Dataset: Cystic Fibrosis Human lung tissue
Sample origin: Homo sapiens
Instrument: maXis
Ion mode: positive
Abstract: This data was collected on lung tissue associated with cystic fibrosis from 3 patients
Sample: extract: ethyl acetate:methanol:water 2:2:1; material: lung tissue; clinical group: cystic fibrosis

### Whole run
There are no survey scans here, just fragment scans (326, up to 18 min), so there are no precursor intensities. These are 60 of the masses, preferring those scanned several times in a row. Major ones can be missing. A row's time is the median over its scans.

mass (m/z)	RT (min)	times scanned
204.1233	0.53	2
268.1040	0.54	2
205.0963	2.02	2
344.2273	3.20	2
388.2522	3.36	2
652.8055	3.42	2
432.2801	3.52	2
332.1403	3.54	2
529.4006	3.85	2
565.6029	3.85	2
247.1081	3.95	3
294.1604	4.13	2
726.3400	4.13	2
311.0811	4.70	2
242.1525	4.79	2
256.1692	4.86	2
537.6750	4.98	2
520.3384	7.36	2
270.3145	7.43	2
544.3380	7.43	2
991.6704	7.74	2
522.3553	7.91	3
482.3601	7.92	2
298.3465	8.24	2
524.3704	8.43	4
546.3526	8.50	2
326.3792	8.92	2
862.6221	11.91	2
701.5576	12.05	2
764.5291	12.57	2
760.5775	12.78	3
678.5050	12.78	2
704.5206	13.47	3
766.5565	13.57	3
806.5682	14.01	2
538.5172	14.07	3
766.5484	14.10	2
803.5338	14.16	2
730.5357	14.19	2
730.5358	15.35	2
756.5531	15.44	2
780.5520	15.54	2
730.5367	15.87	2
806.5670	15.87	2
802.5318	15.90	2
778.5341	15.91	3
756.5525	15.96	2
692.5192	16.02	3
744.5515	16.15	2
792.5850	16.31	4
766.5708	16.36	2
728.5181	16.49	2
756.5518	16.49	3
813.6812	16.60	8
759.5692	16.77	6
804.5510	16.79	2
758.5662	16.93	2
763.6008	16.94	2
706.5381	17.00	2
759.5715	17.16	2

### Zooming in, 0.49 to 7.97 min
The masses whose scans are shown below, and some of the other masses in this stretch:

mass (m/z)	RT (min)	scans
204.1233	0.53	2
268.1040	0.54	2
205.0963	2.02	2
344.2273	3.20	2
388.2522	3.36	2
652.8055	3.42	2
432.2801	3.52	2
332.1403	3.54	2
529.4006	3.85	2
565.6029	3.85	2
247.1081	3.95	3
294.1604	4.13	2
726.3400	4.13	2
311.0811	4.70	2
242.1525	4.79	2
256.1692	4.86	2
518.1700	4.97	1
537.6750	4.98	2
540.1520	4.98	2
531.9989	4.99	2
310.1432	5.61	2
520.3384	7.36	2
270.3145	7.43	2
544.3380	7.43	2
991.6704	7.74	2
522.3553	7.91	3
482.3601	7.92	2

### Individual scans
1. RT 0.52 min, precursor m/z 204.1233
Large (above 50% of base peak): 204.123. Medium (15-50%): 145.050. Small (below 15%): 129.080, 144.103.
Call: The ion is C9H18NO4+. Estimated probability 0.98.
Fragment ions:
- 144.103 C7H14NO2+ (loss of C2H4O2)
- 145.050 C6H9O4+ (loss of C3H9N)
- 204.123 precursor

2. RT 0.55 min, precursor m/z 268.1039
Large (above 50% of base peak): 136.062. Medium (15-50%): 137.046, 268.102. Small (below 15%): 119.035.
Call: Likely Adenosine, Nc1ncnc2c1ncn2C1OC(CO)C(O)C1O (C10H13N5O4, [M+H]+). Estimated probability 0.83. Likely class: Purine nucleosides.
Fragment ions:
- 136.062 C5H6N5+ protonated adenine
- 137.046 C5H5N4O+
- 268.102 precursor
Possible structures for C10H13N5O4 [M+H]+ (probability):
- Adenosine, Nc1ncnc2c1ncn2C1OC(CO)C(O)C1O 83%
- other 17%

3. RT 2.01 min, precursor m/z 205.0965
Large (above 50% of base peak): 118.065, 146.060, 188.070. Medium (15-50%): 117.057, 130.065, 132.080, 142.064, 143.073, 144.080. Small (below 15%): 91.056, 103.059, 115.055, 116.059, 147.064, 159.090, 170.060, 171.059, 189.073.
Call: Level 2: Tryptophan | C11H12N2O2 | [M+H]+ | NC(Cc1c[nH]c2ccccc12)C(=O)O. Class: Organoheterocyclic compounds > Indoles and derivatives.
Fragment ions:
- 115.055 C9H7+ (loss of C2H6N2O2)
- 117.057 C8H7N+•
- 118.065 C8H8N+ from *c1c[nH]c2ccccc12
- 130.065 C9H8N+ indolylmethyl (quinolinium)
- 132.080 C9H10N+ from *Cc1c[nH]c2ccccc12
- 142.064 C10H8N+ (loss of CH5NO2)
- 143.073 C10H9N+•
- 144.080 C10H10N+ (loss of CH3NO2)
- 146.060 C9H8NO+ (loss of C2H5NO)
- 170.060 C11H8NO+ (loss of H2O + NH3)
- 188.070 C11H10NO2+ (loss of NH3)

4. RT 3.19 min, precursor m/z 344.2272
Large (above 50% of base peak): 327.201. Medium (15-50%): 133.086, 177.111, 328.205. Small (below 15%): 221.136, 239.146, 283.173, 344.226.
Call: Best structure, with high confidence: heptaethylene glycol, OCCOCCOCCOCCOCCOCCOCCO (C14H30O8, [M+NH4]+). Estimated probability 0.95. Likely class: Organooxygen compounds.
Fragment ions:
- 133.086 C6H13O3+ from *CCOCCOCCO
- 177.111 C8H17O4+ from *CCOCCOCCOCCO
- 327.201 C14H31O8+ (loss of NH3)
- 344.226 precursor
Possible structures for C14H30O8 [M+NH4]+ (probability):
- heptaethylene glycol, OCCOCCOCCOCCOCCOCCOCCO 95%
- other 5%

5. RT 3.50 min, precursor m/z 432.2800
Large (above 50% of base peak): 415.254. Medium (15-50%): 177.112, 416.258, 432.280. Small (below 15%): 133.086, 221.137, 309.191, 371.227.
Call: Likely Nonaethylene glycol, OCCOCCOCCOCCOCCOCCOCCOCCOCCO (C18H38O10, [M+NH4]+). Estimated probability 0.84. Likely class: Organooxygen compounds.
Fragment ions:
- 133.086 C6H13O3+ from *CCOCCOCCO
- 177.112 C8H17O4+ from *CCOCCOCCOCCO
- 371.227 C16H35O9+ from *OCCOCCOCCOCCOCCOCCOCCOCCO
- 415.254 C18H39O10+ (loss of NH3)
- 432.280 precursor
Possible structures for C18H38O10 [M+NH4]+ (probability):
- Nonaethylene glycol, OCCOCCOCCOCCOCCOCCOCCOCCOCCO 84%
- other 16%

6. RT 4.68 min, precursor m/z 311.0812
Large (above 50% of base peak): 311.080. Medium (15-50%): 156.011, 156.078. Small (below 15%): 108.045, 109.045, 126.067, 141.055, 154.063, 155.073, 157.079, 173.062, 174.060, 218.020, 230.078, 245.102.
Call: Likely Sulfadimethoxine, COc1cc(NS(=O)(=O)c2ccc(N)cc2)nc(OC)n1 (C12H14N4O4S, [M+H]+). Estimated probability 0.77. Likely class: Benzene and substituted derivatives.
Fragment ions:
- 108.045 C6H6NO+
- 126.067 C5H8N3O+
- 141.055 C7H9O3+
- 155.073 C11H9N+•
- 156.011 C6H6NO2S+ from *S(=O)(=O)c1ccc(N)cc1
- 156.078 C6H10N3O2+ from *Nc1cc(OC)nc(OC)n1
- 245.102 C12H13N4O2+ (loss of H2O2S)
- 311.080 precursor
Possible structures for C12H14N4O4S [M+H]+ (probability):
- Sulfadimethoxine, COc1cc(NS(=O)(=O)c2ccc(N)cc2)nc(OC)n1 77%
- sulphamoprine, COc1cc(OC)nc(NS(=O)(=O)c2ccc(N)cc2)n1 9%
- Sulfadoxine, COc1ncnc(NS(=O)(=O)c2ccc(N)cc2)c1OC 5%
- other 9%

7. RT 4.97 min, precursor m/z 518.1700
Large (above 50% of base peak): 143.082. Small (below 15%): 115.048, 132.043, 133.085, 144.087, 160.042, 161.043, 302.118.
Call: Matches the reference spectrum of piperacillin. Formula C23H27N5O7S, ion [M+H]+, structure CCN1CCN(C(=O)NC(C(=O)NC2C(=O)N3C2SC(C)(C)C3C(=O)O)c2ccccc2)C(=O)C1=O. Compound class: Organic acids and derivatives > Carboxylic acids and derivatives.
Fragment ions:
- 143.082 C6H11N2O2+ from *N1CCN(CC)C(=O)C1=O

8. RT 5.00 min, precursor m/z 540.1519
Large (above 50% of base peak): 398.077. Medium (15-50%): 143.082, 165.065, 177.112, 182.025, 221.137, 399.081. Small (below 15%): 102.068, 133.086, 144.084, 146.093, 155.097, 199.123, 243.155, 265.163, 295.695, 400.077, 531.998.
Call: Comes out with scan 7, and together they fit one molecule, C23H27N5O7S, as [M+H]+ there and [M+Na]+ here. Likely piperacillin, CCN1CCN(C(=O)NC(C(=O)NC2C(=O)N3C2SC(C)(C)C3C(=O)O)c2ccccc2)C(=O)C1=O or a close isomer (C23H27N5O7S, [M+Na]+). Estimated probability 0.82. Likely class: Carboxylic acids and derivatives.
Fragment ions:
- 133.086 C6H13O3+
- 143.082 C6H11N2O2+
- 144.084 C7H14NS+
- 165.065 C8H9N2O2+

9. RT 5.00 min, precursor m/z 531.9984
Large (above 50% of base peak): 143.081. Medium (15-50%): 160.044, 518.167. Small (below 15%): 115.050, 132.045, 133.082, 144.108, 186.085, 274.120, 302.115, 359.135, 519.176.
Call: Small ions: 143.081 C6H11N2O2+, 115.050 C4H7N2O2+.

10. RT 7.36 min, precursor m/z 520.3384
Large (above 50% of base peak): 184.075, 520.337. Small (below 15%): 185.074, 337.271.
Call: Likely the lipid LPC 18:2 (C26H50NO7P, [M+H]+). Estimated probability 0.84.

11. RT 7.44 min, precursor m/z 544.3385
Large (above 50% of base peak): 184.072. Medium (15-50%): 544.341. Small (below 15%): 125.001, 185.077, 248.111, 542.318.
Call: A weak lead: LPC 20:4, C28H50NO7P, [M+H]+. Estimated probability 0.52.

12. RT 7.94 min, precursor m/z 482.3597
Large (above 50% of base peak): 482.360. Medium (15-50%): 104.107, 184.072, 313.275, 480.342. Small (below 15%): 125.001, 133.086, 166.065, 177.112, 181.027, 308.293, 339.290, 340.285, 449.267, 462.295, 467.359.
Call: Likely the lipid LPC O-16:0 (C24H52NO6P, [M+H]+). Estimated probability 0.72.
Fragment ions:
- 104.107 C5H14NO+
- 181.027 C5H10O5P+
- 313.275 C19H37O3+
- 339.290 C21H39O3+
- 482.360 precursor

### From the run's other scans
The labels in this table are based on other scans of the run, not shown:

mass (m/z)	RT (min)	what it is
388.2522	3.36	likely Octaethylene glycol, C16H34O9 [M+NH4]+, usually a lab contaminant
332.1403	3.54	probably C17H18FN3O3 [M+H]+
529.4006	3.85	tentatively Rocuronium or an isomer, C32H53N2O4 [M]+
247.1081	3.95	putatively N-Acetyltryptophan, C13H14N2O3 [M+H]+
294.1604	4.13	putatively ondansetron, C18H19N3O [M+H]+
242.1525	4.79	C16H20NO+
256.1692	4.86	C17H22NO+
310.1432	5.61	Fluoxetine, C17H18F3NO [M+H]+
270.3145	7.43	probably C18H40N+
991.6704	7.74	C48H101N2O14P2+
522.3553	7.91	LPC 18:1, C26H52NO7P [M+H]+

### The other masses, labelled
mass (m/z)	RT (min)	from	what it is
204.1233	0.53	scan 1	C9H18NO4+
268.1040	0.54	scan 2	likely Adenosine, C10H13N5O4 [M+H]+
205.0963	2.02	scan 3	putatively Tryptophan, C11H12N2O2 [M+H]+
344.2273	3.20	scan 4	heptaethylene glycol, C14H30O8 [M+NH4]+, usually a lab contaminant
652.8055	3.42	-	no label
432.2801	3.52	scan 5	likely Nonaethylene glycol, C18H38O10 [M+NH4]+, usually a lab contaminant
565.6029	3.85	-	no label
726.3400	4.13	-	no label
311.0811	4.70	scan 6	likely Sulfadimethoxine, C12H14N4O4S [M+H]+, often an added standard
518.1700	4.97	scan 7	putatively piperacillin, C23H27N5O7S [M+H]+
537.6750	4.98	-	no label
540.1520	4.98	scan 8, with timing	probably [M+Na]+ of the molecule that gives 518.1700 (putatively piperacillin)
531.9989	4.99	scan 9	no label
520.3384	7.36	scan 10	likely LPC 18:2, C26H50NO7P [M+H]+
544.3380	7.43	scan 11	tentatively LPC 20:4, C28H50NO7P [M+H]+
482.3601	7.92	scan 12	likely LPC O-16:0, C24H52NO6P [M+H]+

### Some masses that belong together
- At 4.97 min, 2 masses probably come from one molecule, putatively piperacillin (C23H27N5O7S): 518.1700 [M+H]+ and 540.1520 [M+Na]+.